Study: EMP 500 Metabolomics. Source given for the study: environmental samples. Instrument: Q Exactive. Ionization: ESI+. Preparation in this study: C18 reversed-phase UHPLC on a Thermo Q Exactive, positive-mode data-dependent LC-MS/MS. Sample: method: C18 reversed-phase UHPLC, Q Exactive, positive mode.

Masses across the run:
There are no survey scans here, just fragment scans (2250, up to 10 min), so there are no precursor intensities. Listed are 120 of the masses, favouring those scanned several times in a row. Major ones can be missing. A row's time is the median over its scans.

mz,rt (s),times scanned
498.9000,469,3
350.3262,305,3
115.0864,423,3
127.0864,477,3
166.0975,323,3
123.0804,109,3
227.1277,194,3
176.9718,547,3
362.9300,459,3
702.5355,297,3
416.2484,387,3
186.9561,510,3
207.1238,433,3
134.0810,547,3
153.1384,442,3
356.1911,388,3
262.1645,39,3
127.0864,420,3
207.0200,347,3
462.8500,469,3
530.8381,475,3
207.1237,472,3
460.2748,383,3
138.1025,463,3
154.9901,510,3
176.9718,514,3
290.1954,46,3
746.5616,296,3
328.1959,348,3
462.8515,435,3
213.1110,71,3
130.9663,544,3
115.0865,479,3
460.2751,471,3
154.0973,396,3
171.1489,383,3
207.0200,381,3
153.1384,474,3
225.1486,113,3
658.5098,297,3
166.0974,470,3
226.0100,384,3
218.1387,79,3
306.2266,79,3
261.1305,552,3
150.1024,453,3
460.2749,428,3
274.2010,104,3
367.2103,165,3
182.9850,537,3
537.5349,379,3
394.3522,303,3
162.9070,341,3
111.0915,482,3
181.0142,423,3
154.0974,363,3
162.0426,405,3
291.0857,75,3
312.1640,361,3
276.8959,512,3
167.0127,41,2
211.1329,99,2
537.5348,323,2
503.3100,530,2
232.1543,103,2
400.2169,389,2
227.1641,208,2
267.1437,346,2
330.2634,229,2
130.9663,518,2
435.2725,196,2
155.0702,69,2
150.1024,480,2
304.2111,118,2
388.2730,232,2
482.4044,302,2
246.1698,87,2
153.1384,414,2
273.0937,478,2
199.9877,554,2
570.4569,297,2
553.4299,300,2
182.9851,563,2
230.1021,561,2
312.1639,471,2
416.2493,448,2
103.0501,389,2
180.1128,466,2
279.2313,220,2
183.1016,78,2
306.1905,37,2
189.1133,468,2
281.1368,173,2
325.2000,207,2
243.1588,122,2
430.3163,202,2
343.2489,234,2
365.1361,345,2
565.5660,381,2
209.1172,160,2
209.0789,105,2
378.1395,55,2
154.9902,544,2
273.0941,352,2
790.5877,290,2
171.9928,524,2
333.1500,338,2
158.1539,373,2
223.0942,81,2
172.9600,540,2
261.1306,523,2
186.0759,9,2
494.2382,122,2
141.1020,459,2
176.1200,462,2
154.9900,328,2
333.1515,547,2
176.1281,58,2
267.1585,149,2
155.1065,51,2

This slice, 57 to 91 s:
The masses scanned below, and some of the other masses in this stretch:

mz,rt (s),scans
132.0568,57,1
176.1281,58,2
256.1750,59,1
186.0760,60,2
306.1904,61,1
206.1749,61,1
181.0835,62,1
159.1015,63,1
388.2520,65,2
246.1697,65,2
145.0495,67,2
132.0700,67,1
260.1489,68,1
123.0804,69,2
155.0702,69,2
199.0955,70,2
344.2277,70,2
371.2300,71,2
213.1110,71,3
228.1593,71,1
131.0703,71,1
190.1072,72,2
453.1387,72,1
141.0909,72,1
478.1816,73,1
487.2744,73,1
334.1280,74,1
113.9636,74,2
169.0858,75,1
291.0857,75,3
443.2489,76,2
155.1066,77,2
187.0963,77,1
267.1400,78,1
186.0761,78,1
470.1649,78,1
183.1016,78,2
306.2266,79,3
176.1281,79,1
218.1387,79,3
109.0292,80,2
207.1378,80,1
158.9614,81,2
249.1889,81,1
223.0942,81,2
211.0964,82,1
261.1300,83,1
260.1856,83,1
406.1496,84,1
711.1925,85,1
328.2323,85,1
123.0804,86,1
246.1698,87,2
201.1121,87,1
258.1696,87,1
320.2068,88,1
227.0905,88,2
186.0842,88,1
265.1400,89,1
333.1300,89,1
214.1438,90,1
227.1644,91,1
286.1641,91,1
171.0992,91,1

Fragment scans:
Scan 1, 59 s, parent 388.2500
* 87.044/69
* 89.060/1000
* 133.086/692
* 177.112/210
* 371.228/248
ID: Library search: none. Tentative formulas, best first: C20H38NO4S+ 0.32. Fragments with one fitting formula: 133.086 C6H13O3+, 89.060 C4H9O2+, 87.044 C4H7O2+. Often a marker: 133.086 (polyethylene glycol unit), 89.060 (polyethylene glycol unit); isomers are possible.

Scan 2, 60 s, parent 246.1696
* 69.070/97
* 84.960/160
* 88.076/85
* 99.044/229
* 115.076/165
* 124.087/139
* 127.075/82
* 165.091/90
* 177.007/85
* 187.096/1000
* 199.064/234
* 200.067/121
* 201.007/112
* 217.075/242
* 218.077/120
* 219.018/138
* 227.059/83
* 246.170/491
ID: Ion formula C12H24NO4+; adduct and structure open. A better scan would help confirm this. Estimated probability 0.95.
Peak formulas, by exact mass:
  246.170: C12H24NO4+ precursor
  187.096: C9H15O4+ (C3H9N lost)
  165.091: C10H13O2+
  127.075: C7H11O2+
  115.076: C6H11O2+
  99.044: C5H7O2+
  88.076: C4H10NO+
  69.070: C5H9+

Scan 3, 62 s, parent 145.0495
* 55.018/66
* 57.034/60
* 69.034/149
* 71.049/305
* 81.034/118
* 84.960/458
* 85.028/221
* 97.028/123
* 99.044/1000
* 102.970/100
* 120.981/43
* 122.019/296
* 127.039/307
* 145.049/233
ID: Tentative composition C6H9O4+. Estimated probability 0.88.
Peak formulas, by exact mass:
  145.049: C6H9O4+ precursor
  127.039: C6H7O3+ (H2O lost)
  99.044: C5H7O2+ (CH2O2 lost)
  97.028: C5H5O2+ (CH4O2 lost)
  85.028: C4H5O2+ (C2H4O2 lost)
  81.034: C5H5O+ (CH2O2 + H2O lost)
  71.049: C4H7O+ (C2H2O3 lost)
  69.034: C4H5O+ (C2H4O3 lost)
  57.034: C3H5O+ (C3H4O3 lost)
  55.018: C3H3O+ (C3H6O3 lost)

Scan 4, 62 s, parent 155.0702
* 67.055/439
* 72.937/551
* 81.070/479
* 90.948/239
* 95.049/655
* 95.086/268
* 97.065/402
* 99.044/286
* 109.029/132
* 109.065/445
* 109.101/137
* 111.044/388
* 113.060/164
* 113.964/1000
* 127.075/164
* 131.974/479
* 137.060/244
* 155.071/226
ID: Ion formula C8H11O3+; adduct and structure open. Estimated probability 0.96.
Peak formulas, by exact mass:
  155.071: C8H11O3+ precursor
  137.060: C8H9O2+ (H2O lost)
  127.075: C7H11O2+ (CO lost)
  113.060: C6H9O2+ (C2H2O lost)
  111.044: C6H7O2+ (C2H4O lost)
  109.065: C7H9O+ (CH2O2 lost)
  109.029: C6H5O2+ (C2H6O lost)
  99.044: C5H7O2+ (C3H4O lost)
  97.065: C6H9O+ (C2H2O2 lost)
  95.049: C6H7O+ (C2H4O2 lost)
  81.070: C6H9+ (C2H2O3 lost)
  67.055: C5H7+ (C3H4O3 lost)

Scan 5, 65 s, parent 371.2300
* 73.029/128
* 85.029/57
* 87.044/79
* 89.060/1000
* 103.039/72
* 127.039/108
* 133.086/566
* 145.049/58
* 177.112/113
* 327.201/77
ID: Likely Octaethylene glycol, OCCOCCOCCOCCOCCOCCOCCOCCO or a close isomer (C16H34O9, [M+H]+). Estimated probability 0.76.
Peak formulas, by exact mass:
  327.201: C14H31O8+ (C2H4O lost)
  177.112: C8H17O4+
  145.049: C6H9O4+
  133.086: C6H13O3+
  127.039: C6H7O3+
  103.039: C4H7O3+
  89.060: C4H9O2+
  87.044: C4H7O2+
  85.029: C4H5O2+
  73.029: C3H5O2+
Possible structures for C16H34O9 [M+H]+ (probability):
  Octaethylene glycol, OCCOCCOCCOCCOCCOCCOCCOCCO (0.45)
  not listed (0.55)

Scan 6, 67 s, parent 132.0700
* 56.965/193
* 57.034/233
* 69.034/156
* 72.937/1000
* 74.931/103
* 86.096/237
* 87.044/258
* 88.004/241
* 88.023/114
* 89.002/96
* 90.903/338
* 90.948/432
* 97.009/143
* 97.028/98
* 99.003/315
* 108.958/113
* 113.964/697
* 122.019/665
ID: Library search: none. No confident formula. Fragments with one fitting formula: 86.096 C5H12N+. Often a marker: 86.096 (leucine or isoleucine immonium); isomers are possible.

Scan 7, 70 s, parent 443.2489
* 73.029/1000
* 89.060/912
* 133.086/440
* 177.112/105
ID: C19H39O11+; most likely C19H38O11 as [M+H]+. No structure assigned. Estimated probability 0.76.
Peak formulas, by exact mass:
  177.112: C8H17O4+
  133.086: C6H13O3+
  89.060: C4H9O2+
  73.029: C3H5O2+
Possible structures for C19H38O11 [M+H]+ (probability):
  O=COCCOCCOCCOCCOCCOCCOCCOCCOCCO (in silico) (0.17)
  O=C(O)CCOCCOCCOCCOCCOCCOCCOCCOCCO (0.05)
  not listed (0.78)

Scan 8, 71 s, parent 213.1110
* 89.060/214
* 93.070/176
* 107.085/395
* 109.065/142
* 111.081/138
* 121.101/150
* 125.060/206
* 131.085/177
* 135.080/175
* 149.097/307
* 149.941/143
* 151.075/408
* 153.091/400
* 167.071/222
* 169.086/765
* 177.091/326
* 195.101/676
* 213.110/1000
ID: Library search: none. No confident formula. Mass differences fit H2O to 195.101, 2 H2O to 177.091, C2H4O2 to 153.091. Fragments with one fitting formula: 149.097 C10H13O+, 125.060 C7H9O2+, 121.101 C9H13+, 111.081 C7H11O+, 109.065 C7H9O+, 107.085 C8H11+, 93.070 C7H9+, 89.060 C4H9O2+. Often a marker: 89.060 (polyethylene glycol unit); isomers are possible.

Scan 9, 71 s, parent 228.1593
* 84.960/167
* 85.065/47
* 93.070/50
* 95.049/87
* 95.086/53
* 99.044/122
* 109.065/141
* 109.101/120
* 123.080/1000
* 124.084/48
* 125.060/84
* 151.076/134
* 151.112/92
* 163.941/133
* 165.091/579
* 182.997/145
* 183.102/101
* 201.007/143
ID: C12H22NO3+; most likely C12H18O3 as [M+NH4]+. No structure assigned. Estimated probability 0.89.
Peak formulas, by exact mass:
  183.102: C10H15O3+ (C2H7N lost)
  165.091: C10H13O2+
  151.112: C10H15O+ (C2H7NO2 lost)
  151.076: C9H11O2+
  125.060: C7H9O2+
  123.080: C8H11O+
  109.101: C8H13+
  109.065: C7H9O+
  99.044: C5H7O2+
  95.086: C7H11+
  95.049: C6H7O+
  93.070: C7H9+
  85.065: C5H9O+

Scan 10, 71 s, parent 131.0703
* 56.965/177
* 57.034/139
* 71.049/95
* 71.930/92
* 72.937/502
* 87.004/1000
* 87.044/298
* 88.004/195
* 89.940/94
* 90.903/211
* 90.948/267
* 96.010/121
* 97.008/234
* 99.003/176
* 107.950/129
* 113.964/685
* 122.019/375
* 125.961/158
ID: Tentative composition C6H11O3+. Another ion of the same compound would help confirm this. Much of the strong signal is not assigned to this ion.

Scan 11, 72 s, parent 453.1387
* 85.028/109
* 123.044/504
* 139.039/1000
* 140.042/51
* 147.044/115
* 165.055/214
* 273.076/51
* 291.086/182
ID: Tentatively Catechin 7-O-glucopyranoside, OCC1OC(Oc2cc(O)c3c(c2)OC(c2ccc(O)c(O)c2)C(O)C3)C(O)C(O)C1O or a related isomer (C21H24O11, [M+H]+). Estimated probability 0.50. Likely class: Flavonoids.
Peak formulas, by exact mass:
  291.086: C15H15O6+
  273.076: C15H13O5+
  165.055: C9H9O3+
  147.044: C9H7O2+
  139.039: C7H7O3+
  123.044: C7H7O2+
  85.028: C4H5O2+

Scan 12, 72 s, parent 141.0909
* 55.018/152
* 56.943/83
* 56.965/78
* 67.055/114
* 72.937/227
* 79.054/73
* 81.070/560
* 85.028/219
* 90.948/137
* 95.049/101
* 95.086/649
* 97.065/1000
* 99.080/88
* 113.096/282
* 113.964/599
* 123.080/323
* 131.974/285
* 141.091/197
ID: C8H13O2+; most likely C8H12O2 as [M+H]+. No structure assigned. Estimated probability 0.75.
Peak formulas, by exact mass:
  141.091: C8H13O2+ precursor
  123.080: C8H11O+ (H2O lost)
  113.096: C7H13O+ (CO lost)
  99.080: C6H11O+ (C2H2O lost)
  97.065: C6H9O+ (C2H4O lost)
  95.086: C7H11+ (CH2O2 lost)
  95.049: C6H7O+ (C2H6O lost)
  85.028: C4H5O2+ (C4H8 lost)
  81.070: C6H9+ (C2H4O2 lost)
  79.054: C6H7+ (C2H6O2 lost)
  67.055: C5H7+ (C3H6O2 lost)
  55.018: C3H3O+ (C5H10O lost)

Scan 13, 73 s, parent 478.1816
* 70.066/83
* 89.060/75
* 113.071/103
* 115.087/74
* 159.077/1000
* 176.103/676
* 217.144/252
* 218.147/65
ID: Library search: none. Tentative formulas, best first: C22H28N3O9+ 0.52. The first would be C22H27N3O9 as [M+H]+. Assuming C22H28N3O9+: fragment formulas: 217.144 C11H21O4+, 176.103 C6H14N3O3+, 159.077 C6H11N2O3+, 115.087 C5H11N2O+, 113.071 C5H9N2O+, 89.060 C4H9O2+, 70.066 C4H8N+.

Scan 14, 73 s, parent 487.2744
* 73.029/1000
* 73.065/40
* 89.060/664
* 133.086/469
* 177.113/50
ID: Tentative composition C21H43O12+. Estimated probability 0.54.
Peak formulas, by exact mass:
  177.113: C8H17O4+
  133.086: C6H13O3+
  89.060: C4H9O2+
  73.065: C4H9O+
  73.029: C3H5O2+
Possible structures for C21H42O12 [M+H]+ (probability):
  O=COCCOCCOCCOCCOCCOCCOCCOCCOCCOCCO (in silico) (0.14)
  not listed (0.86)

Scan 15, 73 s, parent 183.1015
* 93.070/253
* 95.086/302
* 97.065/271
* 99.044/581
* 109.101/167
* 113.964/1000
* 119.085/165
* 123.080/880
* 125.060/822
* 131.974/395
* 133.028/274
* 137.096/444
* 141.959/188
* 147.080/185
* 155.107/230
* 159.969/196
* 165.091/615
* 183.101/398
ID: C10H15O3+; most likely C10H14O3 as [M+H]+. No structure assigned. Estimated probability 0.84.
Peak formulas, by exact mass:
  183.101: C10H15O3+ precursor
  165.091: C10H13O2+ (H2O lost)
  155.107: C9H15O2+ (CO lost)
  147.080: C10H11O+ (2 H2O lost)
  137.096: C9H13O+ (CH2O2 lost)
  125.060: C7H9O2+ (C3H6O lost)
  123.080: C8H11O+ (C2H4O2 lost)
  119.085: C9H11+ (CH2O2 + H2O lost)
  109.101: C8H13+ (C2H2O3 lost)
  99.044: C5H7O2+ (C5H8O lost)
  97.065: C6H9O+ (C4H6O2 lost)
  95.086: C7H11+ (C3H4O3 lost)
  93.070: C7H9+ (C3H6O3 lost)

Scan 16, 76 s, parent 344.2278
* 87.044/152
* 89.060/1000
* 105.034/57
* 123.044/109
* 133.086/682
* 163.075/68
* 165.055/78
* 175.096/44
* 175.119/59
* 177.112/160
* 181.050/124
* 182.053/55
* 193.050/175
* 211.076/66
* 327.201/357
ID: [M+NH4]+ of C14H30O8, probably heptaethylene glycol, OCCOCCOCCOCCOCCOCCOCCO. Estimated probability 0.79.
Peak formulas, by exact mass:
  327.201: C14H31O8+ (NH3 lost)
  177.112: C8H17O4+ from *CCOCCOCCOCCO
  175.096: C8H15O4+
  165.055: C9H9O3+
  163.075: C10H11O2+
  133.086: C6H13O3+ from *CCOCCOCCO
  123.044: C7H7O2+
  105.034: C7H5O+
  89.060: C4H9O2+ from *CCOCCO
  87.044: C4H7O2+
Possible structures for C14H30O8 [M+NH4]+ (probability):
  heptaethylene glycol, OCCOCCOCCOCCOCCOCCOCCO (0.79)
  not listed (0.21)

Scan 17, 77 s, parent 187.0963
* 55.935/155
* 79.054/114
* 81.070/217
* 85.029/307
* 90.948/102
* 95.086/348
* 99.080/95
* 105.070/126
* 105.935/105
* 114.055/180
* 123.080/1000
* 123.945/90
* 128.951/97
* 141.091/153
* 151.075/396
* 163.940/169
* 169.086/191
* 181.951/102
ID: C9H15O4+; most likely C9H14O4 as [M+H]+. No structure assigned. Estimated probability 0.79.
Peak formulas, by exact mass:
  169.086: C9H13O3+ (H2O lost)
  151.075: C9H11O2+ (2 H2O lost)
  141.091: C8H13O2+ (CH2O2 lost)
  123.080: C8H11O+ (CH2O2 + H2O lost)
  105.070: C8H9+
  99.080: C6H11O+ (C3H4O3 lost)
  95.086: C7H11+ (C2H4O4 lost)
  85.029: C4H5O2+
  81.070: C6H9+
  79.054: C6H7+

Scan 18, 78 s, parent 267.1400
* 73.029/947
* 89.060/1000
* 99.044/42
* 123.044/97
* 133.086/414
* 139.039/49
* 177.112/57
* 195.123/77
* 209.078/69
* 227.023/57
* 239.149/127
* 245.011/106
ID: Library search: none. No confident formula. Fragments with one fitting formula: 89.060 C4H9O2+, 73.029 C3H5O2+. Often a marker: 89.060 (polyethylene glycol unit); isomers are possible.

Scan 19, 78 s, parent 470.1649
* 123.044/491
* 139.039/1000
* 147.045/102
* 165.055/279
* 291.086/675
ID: Tentatively Catechin 7-O-glucopyranoside, OCC1OC(Oc2cc(O)c3c(c2)OC(c2ccc(O)c(O)c2)C(O)C3)C(O)C(O)C1O or a related isomer (C21H24O11, [M+NH4]+). Estimated probability 0.53.
Peak formulas, by exact mass:
  291.086: C15H15O6+
  165.055: C9H9O3+
  147.045: C9H7O2+
  139.039: C7H7O3+
  123.044: C7H7O2+
Possible structures for C21H24O11 [M+NH4]+ (probability):
  Catechin 7-O-glucopyranoside, OCC1OC(Oc2cc(O)c3c(c2)OC(c2ccc(O)c(O)c2)C(O)C3)C(O)C(O)C1O (0.38)
  Catechin 3-O-glucose, OCC1OC(OC2Cc3c(O)cc(O)cc3OC2c2ccc(O)c(O)c2)C(O)C(O)C1O (0.11)
  Catechin-5-O-glucoside, OCC1OC(Oc2cc(O)cc3c2CC(O)C(c2ccc(O)c(O)c2)O3)C(O)C(O)C1O (0.10)
  Catechin 3'-glucoside, OCC1OC(Oc2cc(C3Oc4cc(O)cc(O)c4CC3O)ccc2O)C(O)C(O)C1O (0.04)
  Catechin 4'-O-glucopyranoside, OCC1OC(Oc2ccc(C3Oc4cc(O)cc(O)c4CC3O)cc2O)C(O)C(O)C1O (0.04)
  not listed (0.33)

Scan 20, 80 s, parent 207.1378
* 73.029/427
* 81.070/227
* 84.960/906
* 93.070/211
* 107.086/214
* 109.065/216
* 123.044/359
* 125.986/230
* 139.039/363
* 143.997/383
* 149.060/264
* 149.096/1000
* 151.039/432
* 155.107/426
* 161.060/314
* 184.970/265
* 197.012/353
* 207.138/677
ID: C13H19O2+; most likely C13H18O2 as [M+H]+. No structure assigned. Estimated probability 0.85.
Peak formulas, by exact mass:
  207.138: C13H19O2+ precursor
  155.107: C9H15O2+ (C4H4 lost)
  149.096: C10H13O+ (C3H6O lost)
  149.060: C9H9O2+ (C4H10 lost)
  123.044: C7H7O2+ (C6H12 lost)
  109.065: C7H9O+ (C6H10O lost)
  107.086: C8H11+
  93.070: C7H9+
  81.070: C6H9+
  73.029: C3H5O2+

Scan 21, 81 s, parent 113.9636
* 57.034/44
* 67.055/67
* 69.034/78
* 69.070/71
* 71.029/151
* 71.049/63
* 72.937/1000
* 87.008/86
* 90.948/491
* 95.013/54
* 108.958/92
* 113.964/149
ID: Probably not a sample metabolite as such: iron adduct ion, FeC2H4NO+. Estimated probability 0.97.

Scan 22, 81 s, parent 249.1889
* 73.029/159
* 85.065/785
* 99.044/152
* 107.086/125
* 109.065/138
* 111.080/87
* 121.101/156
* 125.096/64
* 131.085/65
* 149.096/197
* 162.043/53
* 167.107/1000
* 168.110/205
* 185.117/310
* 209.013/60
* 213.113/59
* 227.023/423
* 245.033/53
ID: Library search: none. No confident formula.

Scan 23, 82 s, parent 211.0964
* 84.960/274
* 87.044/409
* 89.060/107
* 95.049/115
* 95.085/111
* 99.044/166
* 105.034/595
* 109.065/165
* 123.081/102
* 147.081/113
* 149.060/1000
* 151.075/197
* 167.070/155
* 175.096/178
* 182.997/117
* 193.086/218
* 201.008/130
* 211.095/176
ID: Tentatively 2-(2-Hydroxyethoxy)ethyl benzoate, O=C(OCCOCCO)c1ccccc1 or a related isomer (C11H14O4, [M+H]+). Estimated probability 0.52.
Peak formulas, by exact mass:
  211.095: C11H15O4+ precursor
  193.086: C11H13O3+ (H2O lost)
  167.070: C9H11O3+ (C2H4O lost)
  151.075: C9H11O2+ (C2H4O2 lost)
  149.060: C9H9O2+ (C2H6O2 lost)
  147.081: C10H11O+ (CH2O2 + H2O lost)
  123.081: C8H11O+ (C3H4O3 lost)
  109.065: C7H9O+
  105.034: C7H5O+
  99.044: C5H7O2+
  95.085: C7H11+
  95.049: C6H7O+
  89.060: C4H9O2+
  87.044: C4H7O2+
Possible structures for C11H14O4 [M+H]+ (probability):
  2-(2-Hydroxyethoxy)ethyl benzoate, O=C(OCCOCCO)c1ccccc1 (0.40)
  not listed (0.60)

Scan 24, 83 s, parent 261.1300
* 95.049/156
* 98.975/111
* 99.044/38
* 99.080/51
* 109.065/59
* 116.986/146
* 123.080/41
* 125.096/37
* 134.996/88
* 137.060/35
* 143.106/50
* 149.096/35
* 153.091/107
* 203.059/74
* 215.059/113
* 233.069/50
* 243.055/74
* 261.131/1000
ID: Tentative composition C10H22NaO6+. Another ion of the same compound would help confirm this.

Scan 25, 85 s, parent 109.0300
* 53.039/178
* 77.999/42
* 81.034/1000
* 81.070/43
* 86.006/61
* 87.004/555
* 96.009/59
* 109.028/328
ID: C6H5O2+; most likely C6H4O2 as [M+H]+. No structure assigned. Estimated probability 0.80.
Peak formulas, by exact mass:
  109.028: C6H5O2+ precursor
  81.034: C5H5O+ (CO lost)
  53.039: C4H5+ (C2O2 lost)
Possible structures for C6H4O2 [M+H]+ (probability):
  1,4-benzoquinone, O=C1C=CC(=O)C=C1 (0.30)
  1,2-Benzoquinone, O=C1C=CC=CC1=O (0.07)
  7-oxabicyclo[2.2.1]hepta-3,5-dien-2-one, O=C1C=C2C=CC1O2 (0.04)
  not listed (0.59)

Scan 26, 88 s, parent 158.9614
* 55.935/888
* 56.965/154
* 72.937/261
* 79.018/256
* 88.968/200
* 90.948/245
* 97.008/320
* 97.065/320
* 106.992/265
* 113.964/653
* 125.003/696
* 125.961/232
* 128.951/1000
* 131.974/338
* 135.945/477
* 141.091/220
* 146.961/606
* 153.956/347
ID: Likely salt cluster ion. Estimated probability 0.80.

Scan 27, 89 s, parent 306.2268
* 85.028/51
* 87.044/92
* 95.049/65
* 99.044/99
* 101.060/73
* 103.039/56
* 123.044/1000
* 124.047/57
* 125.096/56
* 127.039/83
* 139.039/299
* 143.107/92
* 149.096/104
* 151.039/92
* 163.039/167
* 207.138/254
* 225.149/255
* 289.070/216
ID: Tentative composition C15H32NO5+. A better scan would help confirm this. Estimated probability 0.69.
Peak formulas, by exact mass:
  225.149: C13H21O3+
  207.138: C13H19O2+
  149.096: C10H13O+
  143.107: C8H15O2+
  139.039: C7H7O3+
  127.039: C6H7O3+
  125.096: C8H13O+
  123.044: C7H7O2+
  103.039: C4H7O3+
  101.060: C5H9O2+
  99.044: C5H7O2+
  95.049: C6H7O+
  87.044: C4H7O2+
  85.028: C4H5O2+

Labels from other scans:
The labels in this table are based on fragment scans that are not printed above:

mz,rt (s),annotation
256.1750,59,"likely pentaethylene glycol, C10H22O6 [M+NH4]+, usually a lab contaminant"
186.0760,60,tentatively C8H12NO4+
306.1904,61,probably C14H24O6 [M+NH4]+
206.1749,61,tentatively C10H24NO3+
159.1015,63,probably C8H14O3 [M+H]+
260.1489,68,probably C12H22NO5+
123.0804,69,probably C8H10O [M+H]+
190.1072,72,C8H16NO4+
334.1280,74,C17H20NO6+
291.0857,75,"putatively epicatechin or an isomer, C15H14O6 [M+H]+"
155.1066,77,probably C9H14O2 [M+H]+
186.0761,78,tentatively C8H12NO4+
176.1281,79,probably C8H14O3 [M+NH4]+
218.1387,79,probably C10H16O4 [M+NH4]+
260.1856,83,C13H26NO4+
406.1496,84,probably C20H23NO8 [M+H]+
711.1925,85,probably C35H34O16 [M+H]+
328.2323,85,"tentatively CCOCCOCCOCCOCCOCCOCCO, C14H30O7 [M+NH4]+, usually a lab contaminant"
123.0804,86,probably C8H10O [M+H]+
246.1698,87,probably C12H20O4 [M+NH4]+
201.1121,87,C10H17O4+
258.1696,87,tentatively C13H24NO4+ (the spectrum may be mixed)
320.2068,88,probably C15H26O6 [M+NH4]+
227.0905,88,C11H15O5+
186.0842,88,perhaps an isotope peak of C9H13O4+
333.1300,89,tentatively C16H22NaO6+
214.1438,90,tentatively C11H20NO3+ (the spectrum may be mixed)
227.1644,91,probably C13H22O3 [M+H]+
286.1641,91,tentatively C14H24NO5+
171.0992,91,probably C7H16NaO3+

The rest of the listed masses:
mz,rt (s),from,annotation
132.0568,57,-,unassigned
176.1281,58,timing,probably [M+NH4]+ of the molecule that gives 159.1015 (C8H14O3)
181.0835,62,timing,probably [M+Na]+ of the molecule that gives 159.1015 (C8H14O3)
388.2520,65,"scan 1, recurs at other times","unassigned (perhaps background, or a peak's tail)"
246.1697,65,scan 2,probably C12H24NO4+
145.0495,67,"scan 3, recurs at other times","tentatively C6H9O4+ (perhaps background, or a peak's tail)"
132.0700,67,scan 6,unassigned
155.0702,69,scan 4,C8H11O3+
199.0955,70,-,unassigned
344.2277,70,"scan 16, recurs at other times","likely heptaethylene glycol, C14H30O8 [M+NH4]+, usually a lab contaminant (perhaps background, or a peak's tail)"
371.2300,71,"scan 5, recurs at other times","likely Octaethylene glycol or an isomer, C16H34O9 [M+H]+, usually a lab contaminant (perhaps background, or a peak's tail)"
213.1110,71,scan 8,unassigned
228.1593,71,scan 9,probably C12H18O3 [M+NH4]+
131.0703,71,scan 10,tentatively C6H11O3+ (the spectrum may be mixed)
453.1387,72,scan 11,"tentatively Catechin 7-O-glucopyranoside or an isomer, C21H24O11 [M+H]+"
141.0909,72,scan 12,probably C8H12O2 [M+H]+
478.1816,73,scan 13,unassigned
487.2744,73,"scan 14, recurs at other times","tentatively C21H43O12+ (perhaps background, or a peak's tail)"
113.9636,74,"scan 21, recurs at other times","probably an iron adduct ion (perhaps background, or a peak's tail)"
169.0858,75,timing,probably [M+H-H2O]+ of the molecule that gives 187.0963 (C9H14O4)
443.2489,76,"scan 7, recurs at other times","probably C19H38O11 [M+H]+ (perhaps background, or a peak's tail)"
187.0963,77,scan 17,probably C9H14O4 [M+H]+
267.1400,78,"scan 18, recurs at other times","unassigned (perhaps background, or a peak's tail)"
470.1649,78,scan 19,"tentatively Catechin 7-O-glucopyranoside or an isomer, C21H24O11 [M+NH4]+"
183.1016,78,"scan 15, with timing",probably [M+H-H2O]+ of the molecule that gives 218.1387 (C10H16O4)
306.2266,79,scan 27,tentatively C15H32NO5+
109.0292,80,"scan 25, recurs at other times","probably C6H4O2 [M+H]+ (perhaps background, or a peak's tail)"
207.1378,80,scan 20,probably C13H18O2 [M+H]+
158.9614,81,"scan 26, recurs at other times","probably a salt cluster ion (perhaps background, or a peak's tail)"
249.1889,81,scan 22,unassigned
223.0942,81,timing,probably [M+Na]+ of the molecule that gives 218.1387 (C10H16O4)
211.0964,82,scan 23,"tentatively 2-(2-Hydroxyethoxy)ethyl benzoate or an isomer, C11H14O4 [M+H]+, usually a lab contaminant"
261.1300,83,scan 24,tentatively C10H22NaO6+
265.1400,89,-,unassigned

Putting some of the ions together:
- At 63 s, 3 masses probably come from one molecule, C8H14O3: 159.1015 [M+H]+, 181.0835 [M+Na]+ and 176.1281 [M+NH4]+.
- At 77 s, 2 masses probably come from one molecule, C9H14O4: 187.0963 [M+H]+ and 169.0858 [M+H-H2O]+.
- At 79 s, 3 masses probably come from one molecule, C10H16O4: 218.1387 [M+NH4]+, 223.0942 [M+Na]+ and 183.1016 [M+H-H2O]+.